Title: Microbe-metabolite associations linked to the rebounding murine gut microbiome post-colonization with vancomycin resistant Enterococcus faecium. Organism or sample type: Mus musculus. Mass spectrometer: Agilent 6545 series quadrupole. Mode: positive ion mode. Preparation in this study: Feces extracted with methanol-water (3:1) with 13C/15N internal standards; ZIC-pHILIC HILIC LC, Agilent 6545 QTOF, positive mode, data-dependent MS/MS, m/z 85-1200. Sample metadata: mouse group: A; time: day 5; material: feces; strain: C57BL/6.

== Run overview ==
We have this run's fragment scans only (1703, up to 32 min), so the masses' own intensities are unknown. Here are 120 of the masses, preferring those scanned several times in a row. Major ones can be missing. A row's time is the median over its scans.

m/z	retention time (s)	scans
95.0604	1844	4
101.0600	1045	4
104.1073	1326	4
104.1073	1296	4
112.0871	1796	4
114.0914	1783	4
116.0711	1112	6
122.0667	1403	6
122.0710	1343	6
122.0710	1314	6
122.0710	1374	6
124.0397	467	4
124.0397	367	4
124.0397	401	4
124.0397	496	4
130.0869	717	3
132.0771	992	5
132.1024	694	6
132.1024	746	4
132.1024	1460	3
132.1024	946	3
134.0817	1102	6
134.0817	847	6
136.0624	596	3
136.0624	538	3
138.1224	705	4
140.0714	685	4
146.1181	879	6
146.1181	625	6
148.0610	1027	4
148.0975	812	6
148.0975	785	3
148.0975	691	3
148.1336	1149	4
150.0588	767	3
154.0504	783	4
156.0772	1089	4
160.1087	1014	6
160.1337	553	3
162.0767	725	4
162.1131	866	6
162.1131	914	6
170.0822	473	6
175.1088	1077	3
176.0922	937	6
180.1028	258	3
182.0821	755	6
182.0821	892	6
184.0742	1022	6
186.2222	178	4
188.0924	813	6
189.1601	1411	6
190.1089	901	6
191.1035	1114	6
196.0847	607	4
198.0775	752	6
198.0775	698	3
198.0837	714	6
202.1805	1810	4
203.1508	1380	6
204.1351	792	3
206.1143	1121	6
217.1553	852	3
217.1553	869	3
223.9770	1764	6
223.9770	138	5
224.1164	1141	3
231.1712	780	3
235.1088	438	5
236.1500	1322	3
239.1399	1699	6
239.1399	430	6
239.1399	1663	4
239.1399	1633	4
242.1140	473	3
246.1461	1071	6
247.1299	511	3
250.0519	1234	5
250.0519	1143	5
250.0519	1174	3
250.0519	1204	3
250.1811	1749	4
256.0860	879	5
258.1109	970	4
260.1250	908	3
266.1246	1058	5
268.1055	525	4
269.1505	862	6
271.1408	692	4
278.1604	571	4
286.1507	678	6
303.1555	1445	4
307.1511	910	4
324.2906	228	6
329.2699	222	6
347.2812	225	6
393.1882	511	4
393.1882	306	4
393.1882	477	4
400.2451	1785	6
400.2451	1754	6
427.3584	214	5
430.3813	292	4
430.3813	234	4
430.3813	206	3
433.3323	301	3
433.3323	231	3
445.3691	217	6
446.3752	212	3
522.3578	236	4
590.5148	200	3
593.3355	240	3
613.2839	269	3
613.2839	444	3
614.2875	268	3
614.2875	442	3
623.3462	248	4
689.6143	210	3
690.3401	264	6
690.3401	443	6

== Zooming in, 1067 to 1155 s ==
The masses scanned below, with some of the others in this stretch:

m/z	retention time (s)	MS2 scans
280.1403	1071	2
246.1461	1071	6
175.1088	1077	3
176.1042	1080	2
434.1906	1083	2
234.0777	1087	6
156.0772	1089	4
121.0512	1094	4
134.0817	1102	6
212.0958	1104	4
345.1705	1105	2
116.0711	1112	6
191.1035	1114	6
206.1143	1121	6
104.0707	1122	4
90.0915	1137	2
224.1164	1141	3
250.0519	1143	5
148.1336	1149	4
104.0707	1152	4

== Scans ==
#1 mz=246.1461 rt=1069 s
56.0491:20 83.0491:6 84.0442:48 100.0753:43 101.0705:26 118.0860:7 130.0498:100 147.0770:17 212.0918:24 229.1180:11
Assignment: Ion C10H20N3O4+, likely [M+H]+ of C10H19N3O4; structure open. Class: Carboxylic acids and derivatives.
Structure candidates for C10H19N3O4 [M+H]+, most likely first: 5-amino-2-(5-aminopentanoylamino)-5-oxopentanoic acid, NCCCCC(=O)NC(CCC(N)=O)C(=O)O (in silico) 0.20; none of these 0.80
Annotated peaks: 56.0491: C3H6N+; 83.0491: C5H7O+; 84.0442: C4H6NO+; 100.0753: C5H10NO+; 101.0705: C4H9N2O+; 118.0860: C5H12NO2+; 130.0498: C5H8NO3+; 147.0770: C5H11N2O3+; 229.1180: C10H17N2O4+

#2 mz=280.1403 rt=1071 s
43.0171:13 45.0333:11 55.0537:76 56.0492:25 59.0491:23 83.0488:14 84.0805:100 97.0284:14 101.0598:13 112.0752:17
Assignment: Ion C11H22NO7+, likely [M+H]+ of C11H21NO7; structure open.
Structure candidates for C11H21NO7 [M+H]+, most likely first: O=C(O)CCCCNCC1(O)OC(CO)C(O)C1O (in silico) 0.07; O=C(O)CCCCNCC1OC(O)(CO)C(O)C1O 0.04; O=C(O)CCCCNCC(=O)C(O)C(O)C(O)CO 0.04; O=C(O)CCCCNCC1(O)OCC(O)C(O)C1O (in silico) 0.03; none of these 0.82
Annotated peaks: 43.0171: C2H3O+; 45.0333: C2H5O+; 55.0537: C4H7+; 56.0492: C3H6N+; 59.0491: C3H7O+; 83.0488: C5H7O+; 84.0805: C5H10N+; 97.0284: C5H5O2+; 101.0598: C5H9O2+; 112.0752: C6H10NO+

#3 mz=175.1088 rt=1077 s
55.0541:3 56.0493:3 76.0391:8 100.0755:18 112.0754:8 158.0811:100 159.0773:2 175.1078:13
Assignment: Ion C7H15N2O3+, likely [M+H]+ of C7H14N2O3; structure open. Class: Carboxylic acids and derivatives.
Structure candidates for C7H14N2O3 [M+H]+, most likely first: 2-(5-aminopentanoylamino)acetic acid, NCCCCC(=O)NCC(=O)O (in silico) 0.22; none of these 0.78
Annotated peaks: 76.0391: C2H6NO2+; 100.0755: C5H10NO+; 112.0754: C6H10NO+; 158.0811: C7H12NO3+; 175.1078: precursor

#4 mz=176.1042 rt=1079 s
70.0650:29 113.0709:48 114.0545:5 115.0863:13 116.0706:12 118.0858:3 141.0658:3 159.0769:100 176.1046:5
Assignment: Putatively Citrulline (C6H13N3O3, [M+H]+): NC(=O)NCCCC(N)C(=O)O. Belongs to Organic acids and derivatives / Carboxylic acids and derivatives.
Annotated peaks: 70.0650: C4H8N+; 113.0709: C5H9N2O+; 114.0545: C5H8NO2+; 115.0863: C5H11N2O+; 116.0706: C5H10NO2+; 118.0858: C5H12NO2+; 141.0658: C6H9N2O2+; 159.0769: C6H11N2O3+; 176.1046: precursor

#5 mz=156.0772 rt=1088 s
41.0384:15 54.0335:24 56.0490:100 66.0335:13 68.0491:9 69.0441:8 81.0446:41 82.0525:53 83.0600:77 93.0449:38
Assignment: [M+H]+, C6H9N3O2, NC(Cc1cnc[nH]1)C(=O)O, histidine [level 2] Stereochemistry is not determined.
Annotated peaks: 54.0335: C3H4N+; 56.0490: C3H6N+; 66.0335: C4H4N+; 68.0491: C4H6N+; 81.0446: C4H5N2+; 83.0600: C4H7N2+; 93.0449: C5H5N2+

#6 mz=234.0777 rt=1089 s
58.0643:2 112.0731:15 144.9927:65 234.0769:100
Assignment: Ion C7H17NNaO4S+, likely [M+Na]+ of C7H17NO4S; structure open. Class: Organic sulfonic acids and derivatives.
Structure candidates for C7H17NO4S [M+Na]+, most likely first: C[N+](C)(CCO)CCCS(=O)(=O)[O-] 0.37; none of these 0.63
Annotated peaks: 112.0731: C4H11NNaO+; 144.9927: C3H6NaO3S+; 234.0769: precursor

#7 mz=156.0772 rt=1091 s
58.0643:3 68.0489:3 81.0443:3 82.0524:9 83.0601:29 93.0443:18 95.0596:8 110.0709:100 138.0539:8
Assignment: histidine, C6H9N3O2, [M+H]+, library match (level 2). SMILES NC(Cc1cnc[nH]1)C(=O)O.
Annotated peaks: 68.0489: C4H6N+; 81.0443: C4H5N2+; 83.0601: C4H7N2+; 93.0443: C5H5N2+; 95.0596: C5H7N2+; 110.0709: C5H8N3+ histidine immonium

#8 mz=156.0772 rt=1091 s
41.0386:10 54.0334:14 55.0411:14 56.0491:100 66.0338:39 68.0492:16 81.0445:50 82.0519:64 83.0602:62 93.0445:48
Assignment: [M+H]+ of histidine (C6H9N3O2); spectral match. n1c[nH]c(CC(N)C(=O)O)c1.
Annotated peaks: 56.0491: C3H6N+; 66.0338: C4H4N+; 68.0492: C4H6N+; 81.0445: C4H5N2+; 83.0602: C4H7N2+; 93.0445: C5H5N2+

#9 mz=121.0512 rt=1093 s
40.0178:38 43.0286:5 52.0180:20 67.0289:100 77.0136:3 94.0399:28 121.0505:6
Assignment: Level 2: Purine | C5H4N4 | [M+H]+ | c1ncc2nc[nH]c2n1.
Annotated peaks: 40.0178: C2H2N+; 52.0180: C3H2N+; 67.0289: C3H3N2+; 94.0399: C4H4N3+; 121.0505: precursor

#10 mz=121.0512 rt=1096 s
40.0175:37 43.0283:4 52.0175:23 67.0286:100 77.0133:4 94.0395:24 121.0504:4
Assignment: Neutral formula C5H4N4 ([M+H]+); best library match Purine, SMILES c1ncc2nc[nH]c2n1.
Annotated peaks: 40.0175: C2H2N+; 52.0175: C3H2N+; 67.0286: C3H3N2+; 94.0395: C4H4N3+; 121.0504: precursor

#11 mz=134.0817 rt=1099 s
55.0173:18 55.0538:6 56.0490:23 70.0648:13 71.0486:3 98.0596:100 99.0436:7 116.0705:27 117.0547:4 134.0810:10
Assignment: Ion C5H12NO3+, likely [M+H]+ of C5H11NO3; structure open.
Structure candidates for C5H11NO3 [M+H]+, most likely first: 5-amino-4-hydroxypentanoic acid, NCC(O)CCC(=O)O 0.09; 4-amino-5-hydroxypentanoic acid, NC(CO)CCC(=O)O 0.05; none of these 0.86
Annotated peaks: 55.0173: C3H3O+; 55.0538: C4H7+; 56.0490: C3H6N+; 70.0648: C4H8N+; 98.0596: C5H8NO+; 99.0436: C5H7O2+; 116.0705: C5H10NO2+; 134.0810: precursor

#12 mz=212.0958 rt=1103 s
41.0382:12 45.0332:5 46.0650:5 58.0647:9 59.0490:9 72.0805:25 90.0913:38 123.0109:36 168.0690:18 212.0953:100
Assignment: The ion is C7H18NO4S+. Class: Organic sulfonic acids and derivatives.
Annotated peaks: 41.0382: C3H5+; 45.0332: C2H5O+; 46.0650: C2H8N+; 58.0647: C3H8N+; 59.0490: C3H7O+; 72.0805: C4H10N+; 90.0913: C4H12NO+; 123.0109: C3H7O3S+; 168.0690: C5H14NO3S+; 212.0953: precursor

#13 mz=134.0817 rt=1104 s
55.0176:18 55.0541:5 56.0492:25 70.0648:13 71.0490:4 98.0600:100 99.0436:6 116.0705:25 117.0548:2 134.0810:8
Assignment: Ion C5H12NO3+, likely [M+H]+ of C5H11NO3; structure open. Class: Carboxylic acids and derivatives.
Structure candidates for C5H11NO3 [M+H]+, most likely first: 5-amino-4-hydroxypentanoic acid, NCC(O)CCC(=O)O 0.09; 4-amino-5-hydroxypentanoic acid, NC(CO)CCC(=O)O 0.05; none of these 0.86
Annotated peaks: 55.0176: C3H3O+; 55.0541: C4H7+; 56.0492: C3H6N+; 70.0648: C4H8N+; 98.0600: C5H8NO+; 99.0436: C5H7O2+; 116.0705: C5H10NO2+; 134.0810: precursor

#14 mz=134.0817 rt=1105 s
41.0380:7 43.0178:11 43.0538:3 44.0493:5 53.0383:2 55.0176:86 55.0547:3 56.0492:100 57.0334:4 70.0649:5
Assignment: The ion is C5H12NO3+. Class: Carboxylic acids and derivatives.
Annotated peaks: 41.0380: C3H5+; 43.0178: C2H3O+; 44.0493: C2H6N+; 55.0176: C3H3O+; 56.0492: C3H6N+; 57.0334: C3H5O+; 70.0649: C4H8N+

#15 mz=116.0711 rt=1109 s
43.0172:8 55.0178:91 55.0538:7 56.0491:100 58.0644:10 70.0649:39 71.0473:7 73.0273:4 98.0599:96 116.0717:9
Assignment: The ion is C5H10NO2+.
Annotated peaks: 43.0172: C2H3O+; 55.0178: C3H3O+; 55.0538: C4H7+; 56.0491: C3H6N+; 58.0644: C3H8N+; 70.0649: C4H8N+; 98.0599: C5H8NO+; 116.0717: precursor

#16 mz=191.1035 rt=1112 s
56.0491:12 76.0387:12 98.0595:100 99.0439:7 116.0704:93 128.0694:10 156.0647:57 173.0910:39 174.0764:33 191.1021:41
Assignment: Ion C7H15N2O4+, likely [M+H]+ of C7H14N2O4; structure open. Class: Carboxylic acids and derivatives.
Structure candidates for C7H14N2O4 [M+H]+, most likely first: NCC(O)CCC(=O)NCC(=O)O (in silico) 0.11; none of these 0.89
Annotated peaks: 56.0491: C3H6N+; 76.0387: C2H6NO2+; 98.0595: C5H8NO+; 99.0439: C5H7O2+; 116.0704: C5H10NO2+; 128.0694: C6H10NO2+; 156.0647: C7H10NO3+; 173.0910: C7H13N2O3+; 174.0764: C7H12NO4+; 191.1021: precursor

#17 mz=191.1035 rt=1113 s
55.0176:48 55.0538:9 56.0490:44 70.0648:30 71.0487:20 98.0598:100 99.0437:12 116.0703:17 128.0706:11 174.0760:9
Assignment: Ion C7H15N2O4+, likely [M+H]+ of C7H14N2O4; structure open. Class: Carboxylic acids and derivatives.
Structure candidates for C7H14N2O4 [M+H]+, most likely first: NCC(O)CCC(=O)NCC(=O)O (in silico) 0.14; none of these 0.86
Annotated peaks: 55.0176: C3H3O+; 55.0538: C4H7+; 56.0490: C3H6N+; 70.0648: C4H8N+; 71.0487: C4H7O+; 98.0598: C5H8NO+; 99.0437: C5H7O2+; 116.0703: C5H10NO2+; 128.0706: C6H10NO2+; 174.0760: C7H12NO4+

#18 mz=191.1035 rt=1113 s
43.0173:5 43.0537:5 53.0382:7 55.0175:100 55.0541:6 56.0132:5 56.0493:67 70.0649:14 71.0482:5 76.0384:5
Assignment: Ion C7H15N2O4+, likely [M+H]+ of C7H14N2O4; structure open.
Annotated peaks: 43.0173: C2H3O+; 43.0537: C3H7+; 53.0382: C4H5+; 55.0175: C3H3O+; 55.0541: C4H7+; 56.0132: C2H2NO+; 56.0493: C3H6N+; 70.0649: C4H8N+; 71.0482: C4H7O+; 76.0384: C2H6NO2+

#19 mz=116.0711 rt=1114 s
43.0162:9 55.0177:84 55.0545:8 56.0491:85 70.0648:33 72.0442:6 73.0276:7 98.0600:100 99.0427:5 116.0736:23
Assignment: The ion is C5H10NO2+.
Annotated peaks: 55.0177: C3H3O+; 55.0545: C4H7+; 56.0491: C3H6N+; 70.0648: C4H8N+; 72.0442: C3H6NO+; 73.0276: C3H5O2+; 98.0600: C5H8NO+

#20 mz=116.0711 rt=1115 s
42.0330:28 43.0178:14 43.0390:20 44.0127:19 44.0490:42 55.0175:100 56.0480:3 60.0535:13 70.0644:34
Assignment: Ion C5H10NO2+, likely [M+H]+ of C5H9NO2; structure open.
Annotated peaks: 42.0330: C2H4N+; 43.0178: C2H3O+; 44.0127: CH2NO+; 44.0490: C2H6N+; 55.0175: C3H3O+; 70.0644: C4H8N+

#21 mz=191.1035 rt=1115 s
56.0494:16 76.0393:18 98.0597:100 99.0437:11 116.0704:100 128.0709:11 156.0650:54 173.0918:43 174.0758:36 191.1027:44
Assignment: Ion C7H15N2O4+, likely [M+H]+ of C7H14N2O4; structure open. Class: Carboxylic acids and derivatives.
Structure candidates for C7H14N2O4 [M+H]+, most likely first: NCC(O)CCC(=O)NCC(=O)O (in silico) 0.11; none of these 0.89
Annotated peaks: 56.0494: C3H6N+; 76.0393: C2H6NO2+; 98.0597: C5H8NO+; 99.0437: C5H7O2+; 116.0704: C5H10NO2+; 128.0709: C6H10NO2+; 156.0650: C7H10NO3+; 173.0918: C7H13N2O3+; 174.0758: C7H12NO4+; 191.1027: precursor

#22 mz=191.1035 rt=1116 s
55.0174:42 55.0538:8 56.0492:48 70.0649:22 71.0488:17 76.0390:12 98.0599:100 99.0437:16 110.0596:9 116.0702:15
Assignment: Ion C7H15N2O4+, likely [M+H]+ of C7H14N2O4; structure open. Class: Carboxylic acids and derivatives.
Structure candidates for C7H14N2O4 [M+H]+, most likely first: NCC(O)CCC(=O)NCC(=O)O (in silico) 0.14; none of these 0.86
Annotated peaks: 55.0174: C3H3O+; 55.0538: C4H7+; 56.0492: C3H6N+; 70.0649: C4H8N+; 71.0488: C4H7O+; 76.0390: C2H6NO2+; 98.0599: C5H8NO+; 99.0437: C5H7O2+; 110.0596: C6H8NO+; 116.0702: C5H10NO2+

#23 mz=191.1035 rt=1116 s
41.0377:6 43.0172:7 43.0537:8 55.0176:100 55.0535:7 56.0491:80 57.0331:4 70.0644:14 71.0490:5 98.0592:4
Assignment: Ion C7H15N2O4+, likely [M+H]+ of C7H14N2O4; structure open.
Annotated peaks: 41.0377: C3H5+; 43.0172: C2H3O+; 43.0537: C3H7+; 55.0176: C3H3O+; 55.0535: C4H7+; 56.0491: C3H6N+; 70.0644: C4H8N+; 71.0490: C4H7O+

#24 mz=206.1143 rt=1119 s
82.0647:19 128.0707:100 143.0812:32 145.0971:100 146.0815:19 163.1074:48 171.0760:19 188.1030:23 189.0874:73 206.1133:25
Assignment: Ion C7H16N3O4+, likely [M+H]+ of C7H15N3O4; structure open. Class: Carboxylic acids and derivatives.
Structure candidates for C7H15N3O4 [M+H]+, most likely first: 2-amino-6-(carbamoylamino)-4-hydroxyhexanoic acid, NC(=O)NCCC(O)CC(N)C(=O)O 0.17; 2-amino-6-(carbamoylamino)-5-hydroxyhexanoic acid, NC(=O)NCC(O)CCC(N)C(=O)O (in silico) 0.14; none of these 0.69
Annotated peaks: 82.0647: C5H8N+; 128.0707: C6H10NO2+; 143.0812: C6H11N2O2+; 145.0971: C6H13N2O2+; 146.0815: C6H12NO3+; 163.1074: C6H15N2O3+; 171.0760: C7H11N2O3+; 188.1030: C7H14N3O3+; 189.0874: C7H13N2O4+; 206.1133: precursor

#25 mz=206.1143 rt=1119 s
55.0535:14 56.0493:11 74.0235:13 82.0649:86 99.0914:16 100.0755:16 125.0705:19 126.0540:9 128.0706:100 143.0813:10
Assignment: Ion C7H16N3O4+, likely [M+H]+ of C7H15N3O4; structure open. Class: Carboxylic acids and derivatives.
Structure candidates for C7H15N3O4 [M+H]+, most likely first: 2-amino-6-(carbamoylamino)-4-hydroxyhexanoic acid, NC(=O)NCCC(O)CC(N)C(=O)O 0.17; 2-amino-6-(carbamoylamino)-5-hydroxyhexanoic acid, NC(=O)NCC(O)CCC(N)C(=O)O (in silico) 0.14; none of these 0.69
Annotated peaks: 55.0535: C4H7+; 56.0493: C3H6N+; 74.0235: C2H4NO2+; 82.0649: C5H8N+; 99.0914: C5H11N2+; 100.0755: C5H10NO+; 125.0705: C6H9N2O+; 126.0540: C6H8NO2+; 128.0706: C6H10NO2+; 143.0813: C6H11N2O2+

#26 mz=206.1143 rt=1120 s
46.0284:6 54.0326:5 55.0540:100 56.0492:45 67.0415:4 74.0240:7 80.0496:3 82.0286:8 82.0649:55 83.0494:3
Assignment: Ion C7H16N3O4+, likely [M+H]+ of C7H15N3O4; structure open. Class: Carboxylic acids and derivatives.
Structure candidates for C7H15N3O4 [M+H]+, most likely first: 2-amino-6-(carbamoylamino)-4-hydroxyhexanoic acid, NC(=O)NCCC(O)CC(N)C(=O)O 0.05; NC(CCCC(N)C(=O)NO)C(=O)O (in silico) 0.04; 2-amino-6-(carbamoylamino)-5-hydroxyhexanoic acid, NC(=O)NCC(O)CCC(N)C(=O)O (in silico) 0.04; NC(=O)N(O)CCCCC(N)C(=O)O (in silico) 0.03; none of these 0.84
Annotated peaks: 46.0284: CH4NO+; 55.0540: C4H7+; 56.0492: C3H6N+; 74.0240: C2H4NO2+; 82.0286: C4H4NO+; 82.0649: C5H8N+

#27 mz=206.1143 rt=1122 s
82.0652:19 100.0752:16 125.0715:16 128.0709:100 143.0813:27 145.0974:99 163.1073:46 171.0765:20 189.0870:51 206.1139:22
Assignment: Ion C7H16N3O4+, likely [M+H]+ of C7H15N3O4; structure open. Class: Carboxylic acids and derivatives.
Structure candidates for C7H15N3O4 [M+H]+, most likely first: 2-amino-6-(carbamoylamino)-4-hydroxyhexanoic acid, NC(=O)NCCC(O)CC(N)C(=O)O 0.17; 2-amino-6-(carbamoylamino)-5-hydroxyhexanoic acid, NC(=O)NCC(O)CCC(N)C(=O)O (in silico) 0.14; none of these 0.69
Annotated peaks: 82.0652: C5H8N+; 100.0752: C5H10NO+; 125.0715: C6H9N2O+; 128.0709: C6H10NO2+; 143.0813: C6H11N2O2+; 145.0974: C6H13N2O2+; 163.1073: C6H15N2O3+; 171.0765: C7H11N2O3+; 189.0870: C7H13N2O4+; 206.1139: precursor

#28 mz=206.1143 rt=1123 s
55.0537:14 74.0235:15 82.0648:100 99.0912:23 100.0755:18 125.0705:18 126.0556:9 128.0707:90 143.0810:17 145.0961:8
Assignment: Ion C7H16N3O4+, likely [M+H]+ of C7H15N3O4; structure open. Class: Carboxylic acids and derivatives.
Structure candidates for C7H15N3O4 [M+H]+, most likely first: 2-amino-6-(carbamoylamino)-4-hydroxyhexanoic acid, NC(=O)NCCC(O)CC(N)C(=O)O 0.17; 2-amino-6-(carbamoylamino)-5-hydroxyhexanoic acid, NC(=O)NCC(O)CCC(N)C(=O)O (in silico) 0.14; none of these 0.69
Annotated peaks: 55.0537: C4H7+; 74.0235: C2H4NO2+; 82.0648: C5H8N+; 99.0912: C5H11N2+; 100.0755: C5H10NO+; 125.0705: C6H9N2O+; 126.0556: C6H8NO2+; 128.0707: C6H10NO2+; 143.0810: C6H11N2O2+; 145.0961: C6H13N2O2+

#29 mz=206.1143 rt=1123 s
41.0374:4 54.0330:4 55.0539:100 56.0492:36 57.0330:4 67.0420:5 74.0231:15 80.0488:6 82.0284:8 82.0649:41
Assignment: Ion C7H16N3O4+, likely [M+H]+ of C7H15N3O4; structure open. Class: Carboxylic acids and derivatives.
Structure candidates for C7H15N3O4 [M+H]+, most likely first: 2-amino-6-(carbamoylamino)-4-hydroxyhexanoic acid, NC(=O)NCCC(O)CC(N)C(=O)O 0.05; NC(CCCC(N)C(=O)NO)C(=O)O (in silico) 0.04; 2-amino-6-(carbamoylamino)-5-hydroxyhexanoic acid, NC(=O)NCC(O)CCC(N)C(=O)O (in silico) 0.04; NC(=O)N(O)CCCCC(N)C(=O)O (in silico) 0.03; none of these 0.84
Annotated peaks: 54.0330: C3H4N+; 55.0539: C4H7+; 56.0492: C3H6N+; 57.0330: C3H5O+; 74.0231: C2H4NO2+; 80.0488: C5H6N+; 82.0284: C4H4NO+; 82.0649: C5H8N+

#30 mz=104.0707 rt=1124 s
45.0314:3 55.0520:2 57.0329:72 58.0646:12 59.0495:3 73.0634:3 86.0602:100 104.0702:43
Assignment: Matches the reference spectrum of 3-aminoisobutanoic acid. Formula C4H9NO2, ion [M+H]+, structure CC(CN)C(=O)O.
Annotated peaks: 57.0329: C3H5O+; 59.0495: C3H7O+; 86.0602: C4H8NO+; 104.0702: precursor

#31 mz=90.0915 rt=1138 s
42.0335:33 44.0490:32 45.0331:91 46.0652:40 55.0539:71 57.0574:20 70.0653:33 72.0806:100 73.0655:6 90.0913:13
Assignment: The ion is C4H12NO+. Possibly formed in the source.
Annotated peaks: 42.0335: C2H4N+; 44.0490: C2H6N+; 45.0331: C2H5O+; 46.0652: C2H8N+; 55.0539: C4H7+; 72.0806: C4H10N+; 73.0655: C4H9O+; 90.0913: precursor

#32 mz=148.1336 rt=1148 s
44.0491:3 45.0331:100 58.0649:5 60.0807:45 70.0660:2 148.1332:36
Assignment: Ion C7H18NO2+, likely [M]+ of C7H18NO2; structure open. Class: Organonitrogen compounds.
Structure candidates for C7H18NO2 [M]+, most likely first: 2-(2-hydroxyethoxy)ethyl-trimethylazanium, C[N+](C)(C)CCOCCO 0.14; 2-(methoxymethoxy)ethyl-trimethylazanium, COCOCC[N+](C)(C)C 0.10; none of these 0.76
Annotated peaks: 45.0331: C2H5O+; 58.0649: C3H8N+; 60.0807: C3H10N+; 148.1332: precursor

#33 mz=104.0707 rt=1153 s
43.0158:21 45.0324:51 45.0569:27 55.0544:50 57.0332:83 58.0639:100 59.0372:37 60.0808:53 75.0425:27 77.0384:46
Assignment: Ion C4H10NO2+, likely [M+H]+ of C4H9NO2; structure open.

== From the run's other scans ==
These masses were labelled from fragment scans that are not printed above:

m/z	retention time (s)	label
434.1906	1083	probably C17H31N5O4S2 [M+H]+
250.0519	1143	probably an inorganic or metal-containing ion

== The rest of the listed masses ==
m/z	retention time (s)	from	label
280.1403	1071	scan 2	probably C11H21NO7 [M+H]+
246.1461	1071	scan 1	probably C10H19N3O4 [M+H]+
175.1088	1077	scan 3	probably C7H14N2O3 [M+H]+
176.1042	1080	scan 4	putatively Citrulline, C6H13N3O3 [M+H]+
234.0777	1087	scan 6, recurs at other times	probably C7H17NO4S [M+Na]+ (perhaps background, or a peak's tail)
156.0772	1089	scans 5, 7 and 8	putatively histidine, C6H9N3O2 [M+H]+
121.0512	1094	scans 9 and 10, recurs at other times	putatively Purine, C5H4N4 [M+H]+ (perhaps background, or a peak's tail)
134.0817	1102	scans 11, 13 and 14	probably C5H11NO3 [M+H]+
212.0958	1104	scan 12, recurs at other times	C7H18NO4S+ (perhaps background, or a peak's tail)
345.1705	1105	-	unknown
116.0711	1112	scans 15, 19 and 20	probably C5H9NO2 [M+H]+
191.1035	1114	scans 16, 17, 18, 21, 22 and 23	probably C7H14N2O4 [M+H]+
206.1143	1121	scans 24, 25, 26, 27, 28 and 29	probably C7H15N3O4 [M+H]+
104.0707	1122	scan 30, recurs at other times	putatively 3-aminoisobutanoic acid, C4H9NO2 [M+H]+ (perhaps background, or a peak's tail)
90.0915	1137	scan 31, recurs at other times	C4H12NO+ (perhaps background, or a peak's tail)
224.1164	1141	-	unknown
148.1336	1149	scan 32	probably C7H18NO2 [M]+
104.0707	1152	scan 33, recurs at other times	probably C4H9NO2 [M+H]+ (perhaps background, or a peak's tail)